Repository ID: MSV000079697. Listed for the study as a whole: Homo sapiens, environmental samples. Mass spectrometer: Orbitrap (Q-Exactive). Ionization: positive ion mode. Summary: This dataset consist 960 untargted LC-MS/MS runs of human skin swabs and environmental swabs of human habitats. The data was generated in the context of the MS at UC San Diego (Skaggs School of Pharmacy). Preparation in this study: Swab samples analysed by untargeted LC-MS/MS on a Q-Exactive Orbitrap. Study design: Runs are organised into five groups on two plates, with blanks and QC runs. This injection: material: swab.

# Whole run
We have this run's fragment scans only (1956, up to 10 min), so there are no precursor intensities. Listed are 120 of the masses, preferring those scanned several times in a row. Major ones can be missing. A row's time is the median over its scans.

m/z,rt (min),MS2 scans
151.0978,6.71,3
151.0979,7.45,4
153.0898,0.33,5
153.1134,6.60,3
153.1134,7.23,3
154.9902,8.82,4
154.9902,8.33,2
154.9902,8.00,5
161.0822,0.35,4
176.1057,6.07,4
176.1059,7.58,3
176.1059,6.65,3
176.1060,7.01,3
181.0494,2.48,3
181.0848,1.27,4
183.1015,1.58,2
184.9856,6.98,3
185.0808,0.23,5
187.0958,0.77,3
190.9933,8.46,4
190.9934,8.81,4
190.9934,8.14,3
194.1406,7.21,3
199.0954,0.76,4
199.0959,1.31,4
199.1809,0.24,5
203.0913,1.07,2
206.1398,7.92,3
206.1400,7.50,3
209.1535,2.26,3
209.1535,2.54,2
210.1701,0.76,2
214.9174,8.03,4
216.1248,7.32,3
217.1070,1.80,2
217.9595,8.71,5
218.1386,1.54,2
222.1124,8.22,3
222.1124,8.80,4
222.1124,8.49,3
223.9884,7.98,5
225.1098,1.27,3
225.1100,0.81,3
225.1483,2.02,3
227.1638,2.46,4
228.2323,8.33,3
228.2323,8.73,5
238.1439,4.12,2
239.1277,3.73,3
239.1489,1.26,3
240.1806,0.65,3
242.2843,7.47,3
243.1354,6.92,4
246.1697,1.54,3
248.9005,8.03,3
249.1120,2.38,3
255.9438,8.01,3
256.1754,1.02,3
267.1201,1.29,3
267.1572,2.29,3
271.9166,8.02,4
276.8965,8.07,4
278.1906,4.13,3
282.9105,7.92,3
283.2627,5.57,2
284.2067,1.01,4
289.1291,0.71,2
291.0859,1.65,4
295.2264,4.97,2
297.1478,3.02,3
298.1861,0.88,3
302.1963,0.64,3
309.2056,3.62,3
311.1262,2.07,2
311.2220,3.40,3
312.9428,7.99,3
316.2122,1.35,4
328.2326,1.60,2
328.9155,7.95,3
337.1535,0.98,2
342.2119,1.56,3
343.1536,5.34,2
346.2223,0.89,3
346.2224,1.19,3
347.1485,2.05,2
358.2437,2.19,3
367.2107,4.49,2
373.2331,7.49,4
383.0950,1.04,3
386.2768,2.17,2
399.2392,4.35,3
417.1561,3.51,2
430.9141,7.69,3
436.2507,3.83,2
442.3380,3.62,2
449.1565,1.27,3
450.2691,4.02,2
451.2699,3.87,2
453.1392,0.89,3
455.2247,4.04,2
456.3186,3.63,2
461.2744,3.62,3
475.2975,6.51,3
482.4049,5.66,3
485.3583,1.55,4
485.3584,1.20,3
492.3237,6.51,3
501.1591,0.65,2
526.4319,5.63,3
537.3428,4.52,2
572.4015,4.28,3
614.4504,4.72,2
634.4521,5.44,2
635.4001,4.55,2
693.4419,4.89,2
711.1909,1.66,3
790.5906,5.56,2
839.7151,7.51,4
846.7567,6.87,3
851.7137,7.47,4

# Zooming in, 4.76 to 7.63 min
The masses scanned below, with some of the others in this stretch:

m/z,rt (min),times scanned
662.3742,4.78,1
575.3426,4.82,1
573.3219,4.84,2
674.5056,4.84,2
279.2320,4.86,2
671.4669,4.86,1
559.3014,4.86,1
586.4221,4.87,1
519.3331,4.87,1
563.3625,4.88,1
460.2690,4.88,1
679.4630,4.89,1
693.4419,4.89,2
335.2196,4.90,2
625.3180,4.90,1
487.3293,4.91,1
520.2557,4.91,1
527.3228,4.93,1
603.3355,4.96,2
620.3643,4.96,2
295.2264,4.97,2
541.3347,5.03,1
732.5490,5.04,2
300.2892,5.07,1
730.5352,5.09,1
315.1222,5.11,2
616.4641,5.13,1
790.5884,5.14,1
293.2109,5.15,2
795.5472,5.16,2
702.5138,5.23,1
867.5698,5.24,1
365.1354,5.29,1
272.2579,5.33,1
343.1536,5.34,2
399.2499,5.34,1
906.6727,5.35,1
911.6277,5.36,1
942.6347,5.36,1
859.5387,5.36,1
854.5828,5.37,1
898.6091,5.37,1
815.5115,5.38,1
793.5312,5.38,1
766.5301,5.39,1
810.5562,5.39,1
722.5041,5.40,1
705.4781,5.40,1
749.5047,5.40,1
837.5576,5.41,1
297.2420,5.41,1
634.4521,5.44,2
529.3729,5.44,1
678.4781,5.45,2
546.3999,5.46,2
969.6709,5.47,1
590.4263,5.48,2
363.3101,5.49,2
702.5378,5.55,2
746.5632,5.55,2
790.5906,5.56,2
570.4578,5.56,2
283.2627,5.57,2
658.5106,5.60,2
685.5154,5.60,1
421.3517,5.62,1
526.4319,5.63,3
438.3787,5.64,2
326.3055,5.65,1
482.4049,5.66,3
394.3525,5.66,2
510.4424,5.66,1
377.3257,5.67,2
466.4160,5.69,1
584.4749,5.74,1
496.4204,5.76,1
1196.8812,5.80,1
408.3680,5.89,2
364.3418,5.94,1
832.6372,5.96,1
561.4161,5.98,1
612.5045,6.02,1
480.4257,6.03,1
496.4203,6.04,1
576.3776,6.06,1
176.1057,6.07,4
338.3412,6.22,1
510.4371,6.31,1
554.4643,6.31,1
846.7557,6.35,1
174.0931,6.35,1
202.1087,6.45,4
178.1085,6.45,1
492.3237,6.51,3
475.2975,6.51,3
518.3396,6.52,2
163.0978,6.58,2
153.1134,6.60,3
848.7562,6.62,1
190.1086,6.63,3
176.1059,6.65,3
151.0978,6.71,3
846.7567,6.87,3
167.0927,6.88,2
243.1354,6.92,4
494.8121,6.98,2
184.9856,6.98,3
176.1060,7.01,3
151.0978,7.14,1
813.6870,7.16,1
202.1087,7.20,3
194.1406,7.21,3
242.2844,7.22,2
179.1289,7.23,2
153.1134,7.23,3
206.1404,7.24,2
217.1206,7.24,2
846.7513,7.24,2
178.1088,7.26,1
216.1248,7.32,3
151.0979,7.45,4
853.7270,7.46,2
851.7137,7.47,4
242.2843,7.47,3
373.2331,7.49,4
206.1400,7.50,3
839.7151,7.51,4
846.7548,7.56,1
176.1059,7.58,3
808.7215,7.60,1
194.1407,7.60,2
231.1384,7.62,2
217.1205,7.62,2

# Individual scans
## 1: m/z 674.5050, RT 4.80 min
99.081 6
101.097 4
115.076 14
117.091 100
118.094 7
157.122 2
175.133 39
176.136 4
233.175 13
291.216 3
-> Likely PPG (11), CC(O)COC(C)COC(C)COC(C)COC(C)COC(C)COC(C)COC(C)COC(C)COC(C)COC(C)CO (C33H68O12, [M+NH4]+). (p = 0.71). Class: Organooxygen compounds.
Candidates for C33H68O12 [M+NH4]+, with the chance of each: PPG (11), CC(O)COC(C)COC(C)COC(C)COC(C)COC(C)COC(C)COC(C)COC(C)COC(C)COC(C)CO, p=0.71; other, p=0.29
Assigned peaks: 99.081 C6H11O+; 101.097 C6H13O+; 115.076 C6H11O2+; 117.091 C6H13O2+; 175.133 C9H19O3+; 233.175 C12H25O4+

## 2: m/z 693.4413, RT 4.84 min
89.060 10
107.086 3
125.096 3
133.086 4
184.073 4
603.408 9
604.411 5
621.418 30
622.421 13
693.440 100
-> Ion C33H66NaO13+, likely [M+Na]+ of C33H66O13; structure open. Another ion of the same compound would help confirm this. (p = 0.80).
Assigned peaks: 89.060 C4H9O2+; 107.086 C8H11+; 125.096 C8H13O+; 603.408 C30H60NaO10+ loss of C3H6O3; 621.418 C30H62NaO11+ loss of C3H4O2; 693.440 precursor

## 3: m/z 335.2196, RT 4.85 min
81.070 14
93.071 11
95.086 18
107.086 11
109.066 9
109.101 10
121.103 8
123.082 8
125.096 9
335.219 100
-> Ion formula probably C18H32NaO4+. A better scan would help confirm this.

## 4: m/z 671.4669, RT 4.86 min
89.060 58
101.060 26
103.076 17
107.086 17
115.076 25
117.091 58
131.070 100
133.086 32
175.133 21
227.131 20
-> Fragments with one fitting formula: 131.070 C6H11O3+, 117.091 C6H13O2+, 115.076 C6H11O2+, 107.086 C8H11+, 103.076 C5H11O2+, 101.060 C5H9O2+, 89.060 C4H9O2+. Possible markers: 89.060 (polyethylene glycol unit).

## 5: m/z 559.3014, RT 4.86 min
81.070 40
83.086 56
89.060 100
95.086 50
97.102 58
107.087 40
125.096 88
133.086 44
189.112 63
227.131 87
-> Fragments with one fitting formula: 125.096 C8H13O+, 97.102 C7H13+, 95.086 C7H11+, 89.060 C4H9O2+, 83.086 C6H11+, 81.070 C6H9+. Possible markers: 89.060 (polyethylene glycol unit).

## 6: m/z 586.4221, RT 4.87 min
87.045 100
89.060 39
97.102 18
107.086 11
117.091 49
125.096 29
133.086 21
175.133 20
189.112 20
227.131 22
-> Fragments with one fitting formula: 125.096 C8H13O+, 117.091 C6H13O2+, 107.086 C8H11+, 97.102 C7H13+, 89.060 C4H9O2+, 87.045 C4H7O2+. Possible markers: 89.060 (polyethylene glycol unit).

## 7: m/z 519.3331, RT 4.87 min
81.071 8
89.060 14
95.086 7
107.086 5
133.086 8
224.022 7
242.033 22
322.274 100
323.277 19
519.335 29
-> Ion formula probably C30H47O7+. A better scan would help confirm this.

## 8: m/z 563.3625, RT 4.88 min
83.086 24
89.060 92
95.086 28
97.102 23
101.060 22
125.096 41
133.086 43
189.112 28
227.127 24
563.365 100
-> Fragments with one fitting formula: 125.096 C8H13O+, 101.060 C5H9O2+, 97.102 C7H13+, 95.086 C7H11+, 89.060 C4H9O2+, 83.086 C6H11+. Possible markers: 89.060 (polyethylene glycol unit).

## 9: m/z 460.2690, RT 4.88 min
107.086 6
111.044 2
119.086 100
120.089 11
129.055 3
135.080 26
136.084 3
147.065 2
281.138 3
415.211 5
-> Ion formula probably C26H38NO6+. A better scan would help confirm this. (p = 0.86).
Assigned peaks: 107.086 C8H11+; 119.086 C9H11+; 135.080 C9H11O+; 415.211 C24H31O6+ loss of C2H7N

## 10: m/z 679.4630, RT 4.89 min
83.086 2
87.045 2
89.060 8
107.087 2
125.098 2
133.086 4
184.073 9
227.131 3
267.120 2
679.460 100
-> Comes out with scan 1, and together they fit one molecule, C33H68O12, as [M+NH4]+ there and [M+Na]+ here. Going by this scan only: Fragments with one fitting formula: 89.060 C4H9O2+, 87.045 C4H7O2+, 83.086 C6H11+. Possible markers: 89.060 (polyethylene glycol unit).

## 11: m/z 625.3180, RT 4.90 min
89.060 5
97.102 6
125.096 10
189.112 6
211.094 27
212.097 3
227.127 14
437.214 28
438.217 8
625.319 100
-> Ion formula probably C30H50NaO12+.
Assigned peaks: 89.060 C4H9O2+; 97.102 C7H13+; 125.096 C8H13O+; 189.112 C9H17O4+; 211.094 C9H16NaO4+; 227.127 C12H19O4+; 437.214 C21H34NaO8+; 625.319 precursor

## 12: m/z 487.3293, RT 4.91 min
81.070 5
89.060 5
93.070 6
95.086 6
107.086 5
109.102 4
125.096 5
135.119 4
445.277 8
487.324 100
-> Fragments with one fitting formula: 125.096 C8H13O+, 109.102 C8H13+, 107.086 C8H11+, 95.086 C7H11+, 93.070 C7H9+, 89.060 C4H9O2+, 81.070 C6H9+. Possible markers: 89.060 (polyethylene glycol unit).

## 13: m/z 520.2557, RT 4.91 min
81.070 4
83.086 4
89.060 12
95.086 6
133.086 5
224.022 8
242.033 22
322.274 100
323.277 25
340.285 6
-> Fragments with one fitting formula: 95.086 C7H11+, 89.060 C4H9O2+.

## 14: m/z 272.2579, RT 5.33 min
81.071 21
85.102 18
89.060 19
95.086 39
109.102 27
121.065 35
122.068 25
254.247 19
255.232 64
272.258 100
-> Likely Myristoyl Ethanolamide, CCCCCCCCCCCCCC(=O)NCCO or a close isomer (C16H33NO2, [M+H]+). (p = 0.73).
Candidates for C16H33NO2 [M+H]+, with the chance of each: Myristoyl Ethanolamide, CCCCCCCCCCCCCC(=O)NCCO, p=0.20; other, p=0.80
Assigned peaks: 81.071 C6H9+; 85.102 C6H13+; 95.086 C7H11+; 109.102 C8H13+; 254.247 C16H32NO+ loss of H2O; 255.232 C16H31O2+ loss of NH3; 272.258 precursor

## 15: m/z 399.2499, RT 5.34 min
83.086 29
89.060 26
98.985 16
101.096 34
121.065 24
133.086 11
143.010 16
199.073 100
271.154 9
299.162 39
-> Likely Tri(butoxyethyl)phosphate, CCCCOCCOP(=O)(OCCOCCCC)OCCOCCCC (C18H39O7P, [M+H]+). (p = 0.87).
Candidates for C18H39O7P [M+H]+, with the chance of each: Tri(butoxyethyl)phosphate, CCCCOCCOP(=O)(OCCOCCCC)OCCOCCCC, p=0.87; other, p=0.13
Assigned peaks: 83.086 C6H11+; 89.060 C4H9O2+; 98.985 H4O4P+; 101.096 C6H13O+ (piece *CCOCCCC); 121.065 C8H9O+; 143.010 C2H8O5P+; 199.073 C6H16O5P+; 299.162 C12H28O6P+ (piece *OP(=O)(OCCOCCCC)OCCOCCCC)

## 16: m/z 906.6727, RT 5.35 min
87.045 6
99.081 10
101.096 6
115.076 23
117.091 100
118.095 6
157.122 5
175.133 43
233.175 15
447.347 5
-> Likely CC(O)COC(C)COC(C)COC(C)COC(C)COC(C)COC(C)COC(C)COC(C)COC(C)COC(C)COC(C)COC(C)COC(C)COC(C)CO (C45H92O16, [M+NH4]+). (p = 0.77). Class: Organooxygen compounds.
Candidates for C45H92O16 [M+NH4]+, with the chance of each: CC(O)COC(C)COC(C)COC(C)COC(C)COC(C)COC(C)COC(C)COC(C)COC(C)COC(C)COC(C)COC(C)COC(C)COC(C)CO, p=0.77; other, p=0.23
Assigned peaks: 87.045 C4H7O2+; 99.081 C6H11O+; 101.096 C6H13O+; 115.076 C6H11O2+; 117.091 C6H13O2+; 157.122 C9H17O2+; 175.133 C9H19O3+; 233.175 C12H25O4+; 447.347 C28H47O4+

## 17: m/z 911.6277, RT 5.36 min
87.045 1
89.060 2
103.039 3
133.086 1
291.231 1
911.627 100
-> Elutes with scan 16, and together they fit one molecule, C45H92O16, as [M+NH4]+ there and [M+Na]+ here. Likely CC(O)COC(C)COC(C)COC(C)COC(C)COC(C)COC(C)COC(C)COC(C)COC(C)COC(C)COC(C)COC(C)COC(C)COC(C)CO (C45H92O16, [M+Na]+). Another ion of the same compound would help confirm this. (p = 0.72).
Assigned peaks: 87.045 C4H7O2+; 89.060 C4H9O2+ (piece *COC(C)CO); 103.039 C4H7O3+; 291.231 C19H31O2+; 911.627 precursor

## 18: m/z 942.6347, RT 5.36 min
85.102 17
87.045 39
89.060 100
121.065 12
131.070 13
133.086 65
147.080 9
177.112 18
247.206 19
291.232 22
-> Tentatively CCCCCCCCCc1ccc(OCCOCCOCCOCCOCCOCCOCCOCCOCCOCCOCCOCCOCCOCCOCCOCCO)cc1 or a related isomer (C47H88O17, [M+NH4]+). (p = 0.51).
Candidates for C47H88O17 [M+NH4]+, with the chance of each: CCCCCCCCCc1ccc(OCCOCCOCCOCCOCCOCCOCCOCCOCCOCCOCCOCCOCCOCCOCCOCCO)cc1, p=0.22; other, p=0.78
Assigned peaks: 85.102 C6H13+; 87.045 C4H7O2+; 89.060 C4H9O2+; 121.065 C8H9O+; 131.070 C6H11O3+; 147.080 C10H11O+; 177.112 C8H17O4+; 247.206 C17H27O+; 291.232 C19H31O2+

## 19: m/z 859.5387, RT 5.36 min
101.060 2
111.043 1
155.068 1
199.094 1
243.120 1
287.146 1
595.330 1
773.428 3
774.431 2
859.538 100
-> Tentatively CCCCCCCCCc1ccc(OCCOCCOCCOCCOCCOCCOCCOCCOCCOCCOCCOCCOCCOCCO)cc1 or a related isomer (C43H80O15, [M+Na]+). Another ion of the same compound would help confirm this. (p = 0.52).
Assigned peaks: 101.060 C5H9O2+; 111.043 C6H7O2+; 155.068 C6H12NaO3+; 199.094 C8H16NaO4+; 243.120 C10H20NaO5+; 287.146 C12H24NaO6+; 595.330 C26H52NaO13+; 773.428 C37H66NaO15+ loss of C6H14; 859.538 precursor

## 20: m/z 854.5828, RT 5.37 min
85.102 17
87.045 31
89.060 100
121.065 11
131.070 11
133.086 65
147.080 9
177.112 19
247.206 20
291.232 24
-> Elutes with scan 19, and the two masses fit one molecule, C43H80O15, as [M+Na]+ there and [M+NH4]+ here. Tentatively CCCCCCCCCc1ccc(OCCOCCOCCOCCOCCOCCOCCOCCOCCOCCOCCOCCOCCOCCO)cc1 or a related isomer (C43H80O15, [M+NH4]+). (p = 0.52). Class: Phenol ethers.
Candidates for C43H80O15 [M+NH4]+, with the chance of each: CCCCCCCCCc1ccc(OCCOCCOCCOCCOCCOCCOCCOCCOCCOCCOCCOCCOCCOCCO)cc1, p=0.33; CCC(C)CCC(CC)c1ccc(OCCOCCOCCOCCOCCOCCOCCOCCOCCOCCOCCOCCOCCOCCO)cc1, p=0.06; CCCCCCC(C)(C)c1ccc(OCCOCCOCCOCCOCCOCCOCCOCCOCCOCCOCCOCCOCCOCCO)cc1, p=0.04; other, p=0.57
Assigned peaks: 85.102 C6H13+; 87.045 C4H7O2+; 89.060 C4H9O2+; 121.065 C8H9O+; 131.070 C6H11O3+; 147.080 C10H11O+; 177.112 C8H17O4+; 247.206 C17H27O+; 291.232 C19H31O2+

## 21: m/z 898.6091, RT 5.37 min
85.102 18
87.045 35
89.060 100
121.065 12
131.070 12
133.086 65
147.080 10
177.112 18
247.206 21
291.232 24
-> Tentatively CCCCCCCCCc1ccc(OCCOCCOCCOCCOCCOCCOCCOCCOCCOCCOCCOCCOCCOCCOCCO)cc1 or a related isomer (C45H84O16, [M+NH4]+). (p = 0.52).
Candidates for C45H84O16 [M+NH4]+, with the chance of each: CCCCCCCCCc1ccc(OCCOCCOCCOCCOCCOCCOCCOCCOCCOCCOCCOCCOCCOCCOCCO)cc1, p=0.39; CCC(C)CCC(CC)c1ccc(OCCOCCOCCOCCOCCOCCOCCOCCOCCOCCOCCOCCOCCOCCOCCO)cc1, p=0.04; other, p=0.57
Assigned peaks: 85.102 C6H13+; 87.045 C4H7O2+; 89.060 C4H9O2+; 121.065 C8H9O+; 131.070 C6H11O3+; 147.080 C10H11O+; 177.112 C8H17O4+; 247.206 C17H27O+; 291.232 C19H31O2+

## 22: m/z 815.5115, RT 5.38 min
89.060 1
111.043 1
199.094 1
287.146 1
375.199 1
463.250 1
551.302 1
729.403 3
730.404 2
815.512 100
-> Ion formula probably C41H76NaO14+. (p = 0.61).
Candidates for C41H76O14 [M+Na]+, with the chance of each: CCCCCCC(C)(C)c1ccc(OCCOCCOCCOCCOCCOCCOCCOCCOCCOCCOCCOCCOCCO)cc1, p=0.07; COCCOCCOCCOCCOCCOCCOCCOCCOCCOCCOCCOCCOCCOc1ccc(C(C)(C)CC(C)(C)C)cc1 (in silico), p=0.05; other, p=0.88
Assigned peaks: 89.060 C4H9O2+; 111.043 C6H7O2+; 199.094 C8H16NaO4+; 287.146 C12H24NaO6+; 375.199 C16H32NaO8+; 729.403 C35H62NaO14+ loss of C6H14; 815.512 precursor

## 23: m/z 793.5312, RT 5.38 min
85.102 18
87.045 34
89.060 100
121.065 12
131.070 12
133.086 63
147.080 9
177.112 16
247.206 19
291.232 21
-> Tentatively CCCCCCCCCc1ccc(OCCOCCOCCOCCOCCOCCOCCOCCOCCOCCOCCOCCOCCO)cc1 or a related isomer (C41H76O14, [M+H]+). (p = 0.52).
Candidates for C41H76O14 [M+H]+, with the chance of each: CCCCCCCCCc1ccc(OCCOCCOCCOCCOCCOCCOCCOCCOCCOCCOCCOCCOCCO)cc1, p=0.31; CCC(C)CCC(CC)c1ccc(OCCOCCOCCOCCOCCOCCOCCOCCOCCOCCOCCOCCOCCO)cc1, p=0.05; CCCCCCC(C)(C)c1ccc(OCCOCCOCCOCCOCCOCCOCCOCCOCCOCCOCCOCCOCCO)cc1, p=0.03; other, p=0.61
Assigned peaks: 85.102 C6H13+; 87.045 C4H7O2+; 89.060 C4H9O2+; 121.065 C8H9O+; 131.070 C6H11O3+; 147.080 C10H11O+; 177.112 C8H17O4+; 247.206 C17H27O+; 291.232 C19H31O2+

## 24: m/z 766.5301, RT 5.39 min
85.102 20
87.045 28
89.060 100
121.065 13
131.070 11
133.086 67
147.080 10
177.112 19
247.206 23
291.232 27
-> Tentatively CCCCCCCCCc1ccc(OCCOCCOCCOCCOCCOCCOCCOCCOCCOCCOCCOCCO)cc1 or a related isomer (C39H72O13, [M+NH4]+). (p = 0.52).
Candidates for C39H72O13 [M+NH4]+, with the chance of each: CCCCCCCCCc1ccc(OCCOCCOCCOCCOCCOCCOCCOCCOCCOCCOCCOCCO)cc1, p=0.33; CCCCCCC(C)(C)c1ccc(OCCOCCOCCOCCOCCOCCOCCOCCOCCOCCOCCOCCO)cc1, p=0.04; other, p=0.63
Assigned peaks: 85.102 C6H13+; 87.045 C4H7O2+; 89.060 C4H9O2+; 121.065 C8H9O+; 131.070 C6H11O3+; 147.080 C10H11O+; 177.112 C8H17O4+; 247.206 C17H27O+; 291.232 C19H31O2+

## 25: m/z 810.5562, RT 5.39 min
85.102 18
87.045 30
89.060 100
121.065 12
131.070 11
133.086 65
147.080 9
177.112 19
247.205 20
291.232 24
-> Comes out with scan 23, and the two masses fit one molecule, C41H76O14, as [M+H]+ there and [M+NH4]+ here. Tentatively CCCCCCCCCc1ccc(OCCOCCOCCOCCOCCOCCOCCOCCOCCOCCOCCOCCOCCO)cc1 or a related isomer (C41H76O14, [M+NH4]+). (p = 0.52).
Candidates for C41H76O14 [M+NH4]+, with the chance of each: CCCCCCCCCc1ccc(OCCOCCOCCOCCOCCOCCOCCOCCOCCOCCOCCOCCOCCO)cc1, p=0.23; CCCCCCC(C)(C)c1ccc(OCCOCCOCCOCCOCCOCCOCCOCCOCCOCCOCCOCCOCCO)cc1, p=0.05; CCC(C)CCC(CC)c1ccc(OCCOCCOCCOCCOCCOCCOCCOCCOCCOCCOCCOCCOCCO)cc1, p=0.05; CCCCCC(C)(CC)c1ccc(OCCOCCOCCOCCOCCOCCOCCOCCOCCOCCOCCOCCOCCO)cc1, p=0.03; other, p=0.64
Assigned peaks: 85.102 C6H13+; 87.045 C4H7O2+; 89.060 C4H9O2+; 121.065 C8H9O+; 131.070 C6H11O3+; 147.080 C10H11O+; 177.112 C8H17O4+; 247.205 C17H27O+; 291.232 C19H31O2+

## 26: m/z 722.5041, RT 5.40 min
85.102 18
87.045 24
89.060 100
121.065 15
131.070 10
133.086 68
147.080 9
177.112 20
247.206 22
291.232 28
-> Tentatively CCCCCCCCCc1ccc(OCCOCCOCCOCCOCCOCCOCCOCCOCCOCCOCCO)cc1 or a related isomer (C37H68O12, [M+NH4]+). (p = 0.52).
Candidates for C37H68O12 [M+NH4]+, with the chance of each: CCCCCCCCCc1ccc(OCCOCCOCCOCCOCCOCCOCCOCCOCCOCCOCCO)cc1, p=0.37; CCCCCCC(C)(C)c1ccc(OCCOCCOCCOCCOCCOCCOCCOCCOCCOCCOCCO)cc1, p=0.11; CCC(C)CCC(CC)c1ccc(OCCOCCOCCOCCOCCOCCOCCOCCOCCOCCOCCO)cc1, p=0.06; other, p=0.46
Assigned peaks: 85.102 C6H13+; 87.045 C4H7O2+; 89.060 C4H9O2+; 121.065 C8H9O+; 131.070 C6H11O3+; 147.080 C10H11O+; 177.112 C8H17O4+; 247.206 C17H27O+; 291.232 C19H31O2+

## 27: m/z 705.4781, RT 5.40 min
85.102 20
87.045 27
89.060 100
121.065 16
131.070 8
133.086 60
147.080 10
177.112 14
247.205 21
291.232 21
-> Comes out with scan 26, and the two masses fit one molecule, C37H68O12, as [M+NH4]+ there and [M+H]+ here. Tentatively CCCCCCCCCc1ccc(OCCOCCOCCOCCOCCOCCOCCOCCOCCOCCOCCO)cc1 or a related isomer (C37H68O12, [M+H]+). (p = 0.52).
Candidates for C37H68O12 [M+H]+, with the chance of each: CCCCCCCCCc1ccc(OCCOCCOCCOCCOCCOCCOCCOCCOCCOCCOCCO)cc1, p=0.38; CCCCCCC(C)(C)c1ccc(OCCOCCOCCOCCOCCOCCOCCOCCOCCOCCOCCO)cc1, p=0.04; CCC(C)CCC(CC)c1ccc(OCCOCCOCCOCCOCCOCCOCCOCCOCCOCCOCCO)cc1, p=0.03; other, p=0.55
Assigned peaks: 85.102 C6H13+; 87.045 C4H7O2+; 89.060 C4H9O2+; 121.065 C8H9O+; 131.070 C6H11O3+; 147.080 C10H11O+; 177.112 C8H17O4+; 247.205 C17H27O+; 291.232 C19H31O2+

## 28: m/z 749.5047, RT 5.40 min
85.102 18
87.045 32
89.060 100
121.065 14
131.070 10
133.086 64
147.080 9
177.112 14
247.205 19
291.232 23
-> Appears at about the same time as scan 24, and together they fit one molecule, C39H72O13, as [M+NH4]+ there and [M+H]+ here. Tentatively CCCCCCCCCc1ccc(OCCOCCOCCOCCOCCOCCOCCOCCOCCOCCOCCOCCO)cc1 or a related isomer (C39H72O13, [M+H]+). (p = 0.52).
Candidates for C39H72O13 [M+H]+, with the chance of each: CCCCCCCCCc1ccc(OCCOCCOCCOCCOCCOCCOCCOCCOCCOCCOCCOCCO)cc1, p=0.38; other, p=0.62
Assigned peaks: 85.102 C6H13+; 87.045 C4H7O2+; 89.060 C4H9O2+; 121.065 C8H9O+; 131.070 C6H11O3+; 147.080 C10H11O+; 177.112 C8H17O4+; 247.205 C17H27O+; 291.232 C19H31O2+

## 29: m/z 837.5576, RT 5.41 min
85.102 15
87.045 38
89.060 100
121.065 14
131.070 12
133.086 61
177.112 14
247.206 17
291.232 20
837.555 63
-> Appears at about the same time as scan 19, and together they fit one molecule, C43H80O15, as [M+Na]+ there and [M+H]+ here. Tentatively CCCCCCCCCc1ccc(OCCOCCOCCOCCOCCOCCOCCOCCOCCOCCOCCOCCOCCOCCO)cc1 or a related isomer (C43H80O15, [M+H]+). (p = 0.51).
Candidates for C43H80O15 [M+H]+, with the chance of each: CCCCCCCCCc1ccc(OCCOCCOCCOCCOCCOCCOCCOCCOCCOCCOCCOCCOCCOCCO)cc1, p=0.42; CCC(C)CCC(CC)c1ccc(OCCOCCOCCOCCOCCOCCOCCOCCOCCOCCOCCOCCOCCOCCO)cc1, p=0.03; other, p=0.55
Assigned peaks: 85.102 C6H13+; 87.045 C4H7O2+; 89.060 C4H9O2+; 121.065 C8H9O+; 131.070 C6H11O3+; 177.112 C8H17O4+; 247.206 C17H27O+; 291.232 C19H31O2+; 837.555 precursor

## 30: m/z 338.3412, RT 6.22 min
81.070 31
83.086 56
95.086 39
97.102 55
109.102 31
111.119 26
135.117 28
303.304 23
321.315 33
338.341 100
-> Ion formula C22H44NO+; adduct and structure open. (p = 1.00). Class: Fatty Acyls.
Assigned peaks: 81.070 C6H9+; 83.086 C6H11+; 95.086 C7H11+; 97.102 C7H13+; 109.102 C8H13+; 135.117 C10H15+; 321.315 C22H41O+ loss of NH3; 338.341 precursor

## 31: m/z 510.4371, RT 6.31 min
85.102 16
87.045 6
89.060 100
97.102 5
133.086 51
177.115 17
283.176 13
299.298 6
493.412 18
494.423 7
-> Ion C27H60NO7+, likely [M+NH4]+ of C27H56O7; structure open. (p = 0.98). Class: Organooxygen compounds.
Candidates for C27H56O7 [M+NH4]+, with the chance of each: CCCCCCCCCCCCCCCOCCOCCOCCOCCOCCOCCO, p=0.50; other, p=0.50
Assigned peaks: 85.102 C6H13+; 97.102 C7H13+; 283.176 C12H27O7+; 493.412 C27H57O7+ loss of NH3

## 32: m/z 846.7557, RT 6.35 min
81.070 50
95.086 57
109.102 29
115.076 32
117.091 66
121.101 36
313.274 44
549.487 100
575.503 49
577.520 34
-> triacylglycerol; TG 50:3; C53H96O6; [M+NH4]+.
Assigned peaks: 81.070 C6H9+; 95.086 C7H11+; 109.102 C8H13+; 115.076 C6H11O2+; 117.091 C6H13O2+; 121.101 C9H13+; 313.274 C19H37O3+; 549.487 C35H65O4+; 575.503 C37H67O4+; 577.520 C37H69O4+

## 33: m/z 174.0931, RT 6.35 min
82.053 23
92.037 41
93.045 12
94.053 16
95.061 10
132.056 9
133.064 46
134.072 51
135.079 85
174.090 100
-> Not annotated.

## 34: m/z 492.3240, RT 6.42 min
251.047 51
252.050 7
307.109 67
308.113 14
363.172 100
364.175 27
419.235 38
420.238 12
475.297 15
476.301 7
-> [M+NH4]+ of C28H43O4P; best candidate, uncertain: bis(2,4-ditert-butylphenyl) hydrogen phosphate, CC(C)(C)c1ccc(OP(=O)(O)Oc2ccc(C(C)(C)C)cc2C(C)(C)C)c(C(C)(C)C)c1. (p = 0.64).
Candidates for C28H43O4P [M+NH4]+, with the chance of each: bis(2,4-ditert-butylphenyl) hydrogen phosphate, CC(C)(C)c1ccc(OP(=O)(O)Oc2ccc(C(C)(C)C)cc2C(C)(C)C)c(C(C)(C)C)c1, p=0.64; bis(2,6-ditert-butylphenyl) hydrogen phosphate, CC(C)(C)c1cccc(C(C)(C)C)c1OP(=O)(O)Oc1c(C(C)(C)C)cccc1C(C)(C)C, p=0.04; bis(3,5-ditert-butylphenyl) hydrogen phosphate, CC(C)(C)c1cc(OP(=O)(O)Oc2cc(C(C)(C)C)cc(C(C)(C)C)c2)cc(C(C)(C)C)c1, p=0.03; other, p=0.29
Assigned peaks: 251.047 C12H12O4P+; 307.109 C16H20O4P+; 363.172 C20H28O4P+; 419.235 C24H36O4P+ loss of C4H11N; 475.297 C28H44O4P+ loss of NH3

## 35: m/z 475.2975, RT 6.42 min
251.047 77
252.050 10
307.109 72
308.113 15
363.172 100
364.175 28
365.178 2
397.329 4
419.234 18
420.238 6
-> Elutes with scan 34, and the two masses fit one molecule, C28H43O4P, as [M+NH4]+ there and [M+H]+ here. That would make the ion C28H44O4P+.
Assigned peaks: 251.047 C12H12O4P+; 307.109 C16H20O4P+; 363.172 C20H28O4P+; 419.234 C24H36O4P+ loss of C4H8

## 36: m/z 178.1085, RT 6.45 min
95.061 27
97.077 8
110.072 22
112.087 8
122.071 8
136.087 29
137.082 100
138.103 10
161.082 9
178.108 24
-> Ion formula C8H12N5+; adduct and structure open. (p = 1.00).
Assigned peaks: 95.061 C5H7N2+ loss of C3H5N3; 97.077 C5H9N2+ loss of C3H3N3; 110.072 C5H8N3+ loss of C3H4N2; 112.087 C5H10N3+ loss of C3H2N2; 122.071 C6H8N3+ loss of C2H4N2; 136.087 C7H10N3+ loss of CH2N2; 137.082 C6H9N4+ loss of C2H3N; 138.103 C7H12N3+ loss of CN2; 161.082 C8H9N4+ loss of NH3; 178.108 precursor

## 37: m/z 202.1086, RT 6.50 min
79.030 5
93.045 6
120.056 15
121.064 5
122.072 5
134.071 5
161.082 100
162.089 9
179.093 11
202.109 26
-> Ion formula C10H12N5+; adduct and structure open. (p = 0.99).
Assigned peaks: 79.030 C4H3N2+; 93.045 C5H5N2+; 120.056 C6H6N3+ loss of C4H6N2; 122.072 C6H8N3+ loss of C4H4N2; 134.071 C7H8N3+ loss of C3H4N2; 161.082 C8H9N4+ loss of C2H3N; 202.109 precursor

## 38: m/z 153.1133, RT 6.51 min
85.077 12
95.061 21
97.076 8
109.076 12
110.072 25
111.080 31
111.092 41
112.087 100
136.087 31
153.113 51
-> Ion formula C7H13N4+; adduct and structure open. (p = 1.00).
Assigned peaks: 85.077 C4H9N2+ loss of C3H4N2; 95.061 C5H7N2+ loss of C2H6N2; 97.076 C5H9N2+ loss of C2H4N2; 109.076 C6H9N2+ loss of CH4N2; 110.072 C5H8N3+ loss of C2H5N; 111.092 C6H11N2+ loss of CH2N2; 112.087 C5H10N3+ loss of C2H3N; 136.087 C7H10N3+ loss of NH3; 153.113 precursor

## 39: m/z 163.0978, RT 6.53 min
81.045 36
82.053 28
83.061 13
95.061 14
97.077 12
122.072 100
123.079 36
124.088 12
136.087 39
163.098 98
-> Ion formula C8H11N4+; adduct and structure open. (p = 1.00).
Assigned peaks: 81.045 C4H5N2+ loss of C4H6N2; 83.061 C4H7N2+ loss of C4H4N2; 95.061 C5H7N2+ loss of C3H4N2; 97.077 C5H9N2+ loss of C3H2N2; 122.072 C6H8N3+ loss of C2H3N; 123.079 C6H9N3+•; 124.088 C6H10N3+ loss of C2HN; 136.087 C7H10N3+ loss of HCN; 163.098 precursor

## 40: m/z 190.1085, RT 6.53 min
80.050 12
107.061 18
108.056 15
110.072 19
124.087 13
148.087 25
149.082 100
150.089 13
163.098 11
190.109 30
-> Ion formula C9H12N5+; adduct and structure open. (p = 0.97).
Assigned peaks: 80.050 C5H6N+; 107.061 C6H7N2+ loss of C3H5N3; 108.056 C5H6N3+ loss of C4H6N2; 110.072 C5H8N3+ loss of C4H4N2; 124.087 C6H10N3+ loss of C3H2N2; 148.087 C8H10N3+ loss of CH2N2; 149.082 C7H9N4+ loss of C2H3N; 163.098 C8H11N4+ loss of HCN; 190.109 precursor

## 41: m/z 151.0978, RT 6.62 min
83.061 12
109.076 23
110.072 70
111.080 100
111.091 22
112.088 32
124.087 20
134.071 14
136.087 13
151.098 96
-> Ion formula C7H11N4+; adduct and structure open. (p = 0.99).
Assigned peaks: 83.061 C4H7N2+ loss of C3H4N2; 109.076 C6H9N2+ loss of CH2N2; 110.072 C5H8N3+ loss of C2H3N; 111.091 C6H11N2+ loss of CN2; 112.088 C5H10N3+ loss of C2HN; 124.087 C6H10N3+ loss of HCN; 134.071 C7H8N3+ loss of NH3; 151.098 precursor

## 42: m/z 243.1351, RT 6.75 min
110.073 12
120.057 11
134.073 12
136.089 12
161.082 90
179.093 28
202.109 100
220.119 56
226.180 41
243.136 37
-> Ion formula C12H15N6+; adduct and structure open. Another ion of the same compound would help confirm this. (p = 0.97).
Assigned peaks: 161.082 C8H9N4+ loss of C4H6N2; 202.109 C10H12N5+ loss of C2H3N; 243.136 precursor

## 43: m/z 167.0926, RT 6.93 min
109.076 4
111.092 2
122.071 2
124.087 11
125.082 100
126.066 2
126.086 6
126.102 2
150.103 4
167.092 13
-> Ion formula C7H11N4O+; adduct and structure open. (p = 0.98).
Assigned peaks: 124.087 C6H10N3+ loss of HNCO; 125.082 C5H9N4+ loss of C2H2O; 167.092 precursor

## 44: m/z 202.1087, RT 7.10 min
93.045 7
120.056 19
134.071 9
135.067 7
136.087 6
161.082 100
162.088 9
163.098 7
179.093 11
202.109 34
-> Ion formula C10H12N5+; adduct and structure open. (p = 0.99).
Assigned peaks: 93.045 C5H5N2+; 120.056 C6H6N3+ loss of C4H6N2; 134.071 C7H8N3+ loss of C3H4N2; 135.067 C6H7N4+ loss of C4H5N; 136.087 C7H10N3+ loss of C3H2N2; 161.082 C8H9N4+ loss of C2H3N; 163.098 C8H11N4+ loss of C2HN; 202.109 precursor

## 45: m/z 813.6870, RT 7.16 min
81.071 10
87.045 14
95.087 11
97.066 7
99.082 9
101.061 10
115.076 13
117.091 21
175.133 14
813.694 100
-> Fragments with one fitting formula: 117.091 C6H13O2+, 115.076 C6H11O2+, 87.045 C4H7O2+.

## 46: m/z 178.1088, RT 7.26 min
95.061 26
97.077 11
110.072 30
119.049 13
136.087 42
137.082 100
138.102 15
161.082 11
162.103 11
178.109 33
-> Ion formula C8H12N5+; adduct and structure open. (p = 1.00).
Assigned peaks: 95.061 C5H7N2+ loss of C3H5N3; 97.077 C5H9N2+ loss of C3H3N3; 110.072 C5H8N3+ loss of C3H4N2; 136.087 C7H10N3+ loss of CH2N2; 137.082 C6H9N4+ loss of C2H3N; 138.102 C7H12N3+ loss of CN2; 161.082 C8H9N4+ loss of NH3; 178.109 precursor

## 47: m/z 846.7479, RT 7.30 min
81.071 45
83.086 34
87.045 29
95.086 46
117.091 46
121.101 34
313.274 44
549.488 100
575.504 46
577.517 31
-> Ion formula probably C53H98NO6+.

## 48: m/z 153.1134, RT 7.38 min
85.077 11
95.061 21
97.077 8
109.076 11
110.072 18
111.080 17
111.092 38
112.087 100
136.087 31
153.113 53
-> Ion formula C7H13N4+; adduct and structure open. (p = 1.00).
Assigned peaks: 85.077 C4H9N2+ loss of C3H4N2; 95.061 C5H7N2+ loss of C2H6N2; 97.077 C5H9N2+ loss of C2H4N2; 109.076 C6H9N2+ loss of CH4N2; 110.072 C5H8N3+ loss of C2H5N; 111.092 C6H11N2+ loss of CH2N2; 112.087 C5H10N3+ loss of C2H3N; 136.087 C7H10N3+ loss of NH3; 153.113 precursor

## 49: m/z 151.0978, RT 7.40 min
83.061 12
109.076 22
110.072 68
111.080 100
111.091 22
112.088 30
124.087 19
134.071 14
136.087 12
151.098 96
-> Ion formula C7H11N4+; adduct and structure open. (p = 0.99).
Assigned peaks: 83.061 C4H7N2+ loss of C3H4N2; 109.076 C6H9N2+ loss of CH2N2; 110.072 C5H8N3+ loss of C2H3N; 111.091 C6H11N2+ loss of CN2; 112.088 C5H10N3+ loss of C2HN; 124.087 C6H10N3+ loss of HCN; 134.071 C7H8N3+ loss of NH3; 151.098 precursor

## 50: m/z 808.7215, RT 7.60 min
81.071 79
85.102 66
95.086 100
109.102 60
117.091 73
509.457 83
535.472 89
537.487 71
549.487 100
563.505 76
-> Fragments with one fitting formula: 117.091 C6H13O2+, 109.102 C8H13+, 95.086 C7H11+, 85.102 C6H13+, 81.071 C6H9+.

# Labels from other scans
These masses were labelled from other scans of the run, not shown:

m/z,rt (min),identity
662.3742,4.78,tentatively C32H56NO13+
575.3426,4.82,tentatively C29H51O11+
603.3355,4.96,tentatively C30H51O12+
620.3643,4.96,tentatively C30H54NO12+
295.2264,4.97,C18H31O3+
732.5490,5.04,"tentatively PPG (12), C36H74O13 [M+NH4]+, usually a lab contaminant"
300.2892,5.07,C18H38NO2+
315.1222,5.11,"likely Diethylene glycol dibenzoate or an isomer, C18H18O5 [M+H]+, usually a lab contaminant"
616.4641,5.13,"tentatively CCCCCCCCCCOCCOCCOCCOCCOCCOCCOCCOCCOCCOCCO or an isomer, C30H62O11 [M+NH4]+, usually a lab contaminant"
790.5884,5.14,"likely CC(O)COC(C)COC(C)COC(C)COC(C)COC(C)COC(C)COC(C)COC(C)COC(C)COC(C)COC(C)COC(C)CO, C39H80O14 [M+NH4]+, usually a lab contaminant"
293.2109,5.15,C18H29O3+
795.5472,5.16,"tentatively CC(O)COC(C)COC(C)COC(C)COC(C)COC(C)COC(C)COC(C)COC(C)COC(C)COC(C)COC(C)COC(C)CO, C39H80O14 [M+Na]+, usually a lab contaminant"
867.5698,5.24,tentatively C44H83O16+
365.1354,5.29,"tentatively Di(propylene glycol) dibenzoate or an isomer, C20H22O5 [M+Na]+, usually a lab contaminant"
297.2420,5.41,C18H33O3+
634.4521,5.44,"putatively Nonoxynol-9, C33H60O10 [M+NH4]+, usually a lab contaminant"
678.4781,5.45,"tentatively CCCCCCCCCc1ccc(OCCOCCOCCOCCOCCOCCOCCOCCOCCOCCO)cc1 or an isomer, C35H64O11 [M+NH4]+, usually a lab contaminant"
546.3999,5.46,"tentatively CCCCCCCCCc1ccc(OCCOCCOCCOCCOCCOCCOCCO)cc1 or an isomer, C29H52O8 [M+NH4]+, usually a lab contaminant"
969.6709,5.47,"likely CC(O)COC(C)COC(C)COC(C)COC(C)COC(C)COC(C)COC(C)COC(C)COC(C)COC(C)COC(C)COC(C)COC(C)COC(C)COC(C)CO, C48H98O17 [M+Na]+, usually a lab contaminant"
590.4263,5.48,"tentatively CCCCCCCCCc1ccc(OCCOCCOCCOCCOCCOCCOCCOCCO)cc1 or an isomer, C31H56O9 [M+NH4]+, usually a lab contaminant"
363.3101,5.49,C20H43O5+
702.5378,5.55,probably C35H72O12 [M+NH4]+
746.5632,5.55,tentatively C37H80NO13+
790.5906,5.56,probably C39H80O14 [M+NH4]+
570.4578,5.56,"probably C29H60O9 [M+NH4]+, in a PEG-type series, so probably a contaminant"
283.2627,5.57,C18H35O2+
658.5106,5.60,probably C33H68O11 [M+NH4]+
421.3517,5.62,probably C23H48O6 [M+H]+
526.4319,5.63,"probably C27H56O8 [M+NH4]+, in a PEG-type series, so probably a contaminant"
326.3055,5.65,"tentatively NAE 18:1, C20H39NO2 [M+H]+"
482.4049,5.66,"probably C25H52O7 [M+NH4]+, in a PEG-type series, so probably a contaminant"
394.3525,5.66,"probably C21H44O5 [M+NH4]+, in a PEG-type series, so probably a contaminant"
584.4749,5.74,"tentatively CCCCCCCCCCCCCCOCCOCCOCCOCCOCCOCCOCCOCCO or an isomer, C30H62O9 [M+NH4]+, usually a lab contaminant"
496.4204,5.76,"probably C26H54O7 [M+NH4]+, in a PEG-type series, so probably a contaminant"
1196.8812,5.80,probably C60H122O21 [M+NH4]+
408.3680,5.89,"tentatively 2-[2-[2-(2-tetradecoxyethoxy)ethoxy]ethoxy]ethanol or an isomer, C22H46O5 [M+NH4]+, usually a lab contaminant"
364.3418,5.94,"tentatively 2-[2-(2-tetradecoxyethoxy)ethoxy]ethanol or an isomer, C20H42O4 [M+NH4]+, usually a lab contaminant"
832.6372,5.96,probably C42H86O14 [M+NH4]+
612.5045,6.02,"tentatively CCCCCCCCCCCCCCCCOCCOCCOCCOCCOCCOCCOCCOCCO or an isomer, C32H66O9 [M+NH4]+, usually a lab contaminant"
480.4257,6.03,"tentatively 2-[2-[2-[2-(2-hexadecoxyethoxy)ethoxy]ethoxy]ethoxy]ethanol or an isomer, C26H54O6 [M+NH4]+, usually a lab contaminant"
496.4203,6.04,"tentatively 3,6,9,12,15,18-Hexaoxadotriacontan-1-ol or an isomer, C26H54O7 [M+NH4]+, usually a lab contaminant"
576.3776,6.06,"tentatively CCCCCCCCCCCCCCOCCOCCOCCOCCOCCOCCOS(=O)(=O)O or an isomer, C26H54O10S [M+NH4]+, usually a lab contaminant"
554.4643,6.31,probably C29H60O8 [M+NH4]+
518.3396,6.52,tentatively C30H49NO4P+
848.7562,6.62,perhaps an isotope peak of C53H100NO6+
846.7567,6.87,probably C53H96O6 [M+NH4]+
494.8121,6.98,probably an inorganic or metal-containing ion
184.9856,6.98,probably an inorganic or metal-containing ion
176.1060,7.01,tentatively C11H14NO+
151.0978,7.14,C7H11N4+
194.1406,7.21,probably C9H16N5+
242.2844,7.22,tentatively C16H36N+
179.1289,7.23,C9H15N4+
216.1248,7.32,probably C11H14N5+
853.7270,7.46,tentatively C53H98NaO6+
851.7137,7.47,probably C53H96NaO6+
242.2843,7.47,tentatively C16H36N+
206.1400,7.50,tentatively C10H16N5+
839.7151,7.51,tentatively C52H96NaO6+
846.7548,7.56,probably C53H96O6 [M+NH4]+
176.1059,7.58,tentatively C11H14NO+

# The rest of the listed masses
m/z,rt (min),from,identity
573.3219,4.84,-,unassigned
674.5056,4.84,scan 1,"likely PPG (11), C33H68O12 [M+NH4]+, usually a lab contaminant"
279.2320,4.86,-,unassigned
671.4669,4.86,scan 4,unassigned
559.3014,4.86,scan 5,unassigned
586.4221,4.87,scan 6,unassigned
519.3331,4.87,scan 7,tentatively C30H47O7+
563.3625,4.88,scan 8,unassigned
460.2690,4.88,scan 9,tentatively C26H38NO6+
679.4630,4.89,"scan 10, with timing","probably [M+Na]+ of the molecule that gives 674.5056 (likely PPG (11)), usually a lab contaminant"
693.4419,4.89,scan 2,probably C33H66O13 [M+Na]+
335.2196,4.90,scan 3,tentatively C18H32NaO4+
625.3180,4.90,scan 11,tentatively C30H50NaO12+
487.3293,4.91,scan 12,unassigned
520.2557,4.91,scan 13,unassigned
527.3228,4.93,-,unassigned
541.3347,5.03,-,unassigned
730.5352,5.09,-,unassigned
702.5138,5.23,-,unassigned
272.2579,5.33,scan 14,"likely Myristoyl Ethanolamide or an isomer, C16H33NO2 [M+H]+"
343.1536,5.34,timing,"probably [M+H]+ of the molecule that gives 365.1354 (tentatively Di(propylene glycol) dibenzoate or an isomer), usually a lab contaminant"
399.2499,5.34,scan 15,"likely Tri(butoxyethyl)phosphate, C18H39O7P [M+H]+, usually a lab contaminant"
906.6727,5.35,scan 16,"likely CC(O)COC(C)COC(C)COC(C)COC(C)COC(C)COC(C)COC(C)COC(C)COC(C)COC(C)COC(C)COC(C)COC(C)COC(C)CO, C45H92O16 [M+NH4]+, usually a lab contaminant"
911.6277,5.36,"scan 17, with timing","probably [M+Na]+ of the molecule that gives 906.6727 (C45H92O16), usually a lab contaminant"
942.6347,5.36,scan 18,"tentatively CCCCCCCCCc1ccc(OCCOCCOCCOCCOCCOCCOCCOCCOCCOCCOCCOCCOCCOCCOCCOCCO)cc1 or an isomer, C47H88O17 [M+NH4]+, usually a lab contaminant"
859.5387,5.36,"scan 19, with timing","probably [M+Na]+ of the molecule that gives 837.5576 (C43H80O15), usually a lab contaminant"
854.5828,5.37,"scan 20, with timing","probably [M+NH4]+ of the molecule that gives 837.5576 (C43H80O15), usually a lab contaminant"
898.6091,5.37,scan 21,"tentatively CCCCCCCCCc1ccc(OCCOCCOCCOCCOCCOCCOCCOCCOCCOCCOCCOCCOCCOCCOCCO)cc1 or an isomer, C45H84O16 [M+NH4]+, usually a lab contaminant"
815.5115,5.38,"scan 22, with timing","probably [M+Na]+ of the molecule that gives 793.5312 (C41H76O14), usually a lab contaminant"
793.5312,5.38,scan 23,"tentatively CCCCCCCCCc1ccc(OCCOCCOCCOCCOCCOCCOCCOCCOCCOCCOCCOCCOCCO)cc1 or an isomer, C41H76O14 [M+H]+, usually a lab contaminant"
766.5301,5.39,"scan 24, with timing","probably [M+NH4]+ of the molecule that gives 749.5047 (C39H72O13), usually a lab contaminant"
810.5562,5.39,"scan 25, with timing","probably [M+NH4]+ of the molecule that gives 793.5312 (C41H76O14), usually a lab contaminant"
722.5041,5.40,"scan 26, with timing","probably [M+NH4]+ of the molecule that gives 705.4781 (C37H68O12), usually a lab contaminant"
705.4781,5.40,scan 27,"tentatively CCCCCCCCCc1ccc(OCCOCCOCCOCCOCCOCCOCCOCCOCCOCCOCCO)cc1 or an isomer, C37H68O12 [M+H]+, usually a lab contaminant"
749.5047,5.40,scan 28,"tentatively CCCCCCCCCc1ccc(OCCOCCOCCOCCOCCOCCOCCOCCOCCOCCOCCOCCO)cc1 or an isomer, C39H72O13 [M+H]+, usually a lab contaminant"
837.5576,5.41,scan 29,"tentatively CCCCCCCCCc1ccc(OCCOCCOCCOCCOCCOCCOCCOCCOCCOCCOCCOCCOCCOCCO)cc1 or an isomer, C43H80O15 [M+H]+, usually a lab contaminant"
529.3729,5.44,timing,"probably [M+H]+ of the molecule that gives 546.3999 (tentatively CCCCCCCCCc1ccc(OCCOCCOCCOCCOCCOCCOCCO)cc1 or an isomer), usually a lab contaminant"
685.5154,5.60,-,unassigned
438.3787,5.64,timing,probably [M+NH4]+ of the molecule that gives 421.3517 (C23H48O6)
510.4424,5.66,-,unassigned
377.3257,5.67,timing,"probably [M+H]+ of the molecule that gives 394.3525 (C21H44O5), in a PEG-type series, so probably a contaminant"
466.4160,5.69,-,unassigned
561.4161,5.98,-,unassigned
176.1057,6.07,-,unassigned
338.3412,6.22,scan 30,C22H44NO+
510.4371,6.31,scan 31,probably C27H56O7 [M+NH4]+
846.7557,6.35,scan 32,"TG 50:3, C53H96O6 [M+NH4]+"
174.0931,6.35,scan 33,unassigned
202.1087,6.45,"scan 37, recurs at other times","C10H12N5+ (perhaps background, or a peak's tail)"
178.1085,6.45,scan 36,C8H12N5+
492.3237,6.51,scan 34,"tentatively bis(2,4-ditert-butylphenyl) hydrogen phosphate, C28H43O4P [M+NH4]+, usually a lab contaminant"
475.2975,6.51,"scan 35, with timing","probably [M+H]+ of the molecule that gives 492.3237 (C28H43O4P), usually a lab contaminant"
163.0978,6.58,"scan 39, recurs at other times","C8H11N4+ (perhaps background, or a peak's tail)"
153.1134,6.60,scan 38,C7H13N4+
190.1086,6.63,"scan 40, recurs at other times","C9H12N5+ (perhaps background, or a peak's tail)"
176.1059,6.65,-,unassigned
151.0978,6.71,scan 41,C7H11N4+
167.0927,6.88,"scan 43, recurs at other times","C7H11N4O+ (perhaps background, or a peak's tail)"
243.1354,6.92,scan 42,probably C12H15N6+
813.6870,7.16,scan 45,unassigned
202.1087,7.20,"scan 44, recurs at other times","C10H12N5+ (perhaps background, or a peak's tail)"
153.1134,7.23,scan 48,C7H13N4+
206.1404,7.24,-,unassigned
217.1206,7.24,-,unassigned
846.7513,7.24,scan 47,perhaps an isotope peak of C53H98NO6+
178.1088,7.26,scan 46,C8H12N5+
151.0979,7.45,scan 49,C7H11N4+
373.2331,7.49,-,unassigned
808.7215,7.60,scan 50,unassigned
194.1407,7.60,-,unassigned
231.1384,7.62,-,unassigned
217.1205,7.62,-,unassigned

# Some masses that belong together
- At 4.84 min, 2 masses probably come from one molecule, likely PPG (11) (C33H68O12), usually a lab contaminant: 674.5056 [M+NH4]+ and 679.4630 [M+Na]+.
- At 5.29 min, 2 masses probably come from one molecule, tentatively Di(propylene glycol) dibenzoate or an isomer (C20H22O5), usually a lab contaminant: 365.1354 [M+Na]+ and 343.1536 [M+H]+.
- At 5.35 min, 2 masses probably come from one molecule, likely CC(O)COC(C)COC(C)COC(C)COC(C)COC(C)COC(C)COC(C)COC(C)COC(C)COC(C)COC(C)COC(C)COC(C)COC(C)CO (C45H92O16), usually a lab contaminant: 906.6727 [M+NH4]+ and 911.6277 [M+Na]+.
- At 5.38 min, 3 masses probably come from one molecule, tentatively CCCCCCCCCc1ccc(OCCOCCOCCOCCOCCOCCOCCOCCOCCOCCOCCOCCOCCO)cc1 or an isomer (C41H76O14), usually a lab contaminant: 793.5312 [M+H]+, 815.5115 [M+Na]+ and 810.5562 [M+NH4]+.
- At 5.40 min, 2 masses probably come from one molecule, tentatively CCCCCCCCCc1ccc(OCCOCCOCCOCCOCCOCCOCCOCCOCCOCCOCCO)cc1 or an isomer (C37H68O12), usually a lab contaminant: 705.4781 [M+H]+ and 722.5041 [M+NH4]+.
- At 5.40 min, 2 masses probably come from one molecule, tentatively CCCCCCCCCc1ccc(OCCOCCOCCOCCOCCOCCOCCOCCOCCOCCOCCOCCO)cc1 or an isomer (C39H72O13), usually a lab contaminant: 749.5047 [M+H]+ and 766.5301 [M+NH4]+.
- At 5.41 min, 3 masses probably come from one molecule, tentatively CCCCCCCCCc1ccc(OCCOCCOCCOCCOCCOCCOCCOCCOCCOCCOCCOCCOCCOCCO)cc1 or an isomer (C43H80O15), usually a lab contaminant: 837.5576 [M+H]+, 859.5387 [M+Na]+ and 854.5828 [M+NH4]+.
- At 5.46 min, 2 masses probably come from one molecule, tentatively CCCCCCCCCc1ccc(OCCOCCOCCOCCOCCOCCOCCO)cc1 or an isomer (C29H52O8), usually a lab contaminant: 546.3999 [M+NH4]+ and 529.3729 [M+H]+.
- At 5.62 min, 2 masses probably come from one molecule, C23H48O6: 421.3517 [M+H]+ and 438.3787 [M+NH4]+.
- At 5.66 min, 2 masses probably come from one molecule, C21H44O5, in a PEG-type series, so probably a contaminant: 394.3525 [M+NH4]+ and 377.3257 [M+H]+.
- At 6.51 min, 2 masses probably come from one molecule, tentatively bis(2,4-ditert-butylphenyl) hydrogen phosphate (C28H43O4P), usually a lab contaminant: 492.3237 [M+NH4]+ and 475.2975 [M+H]+.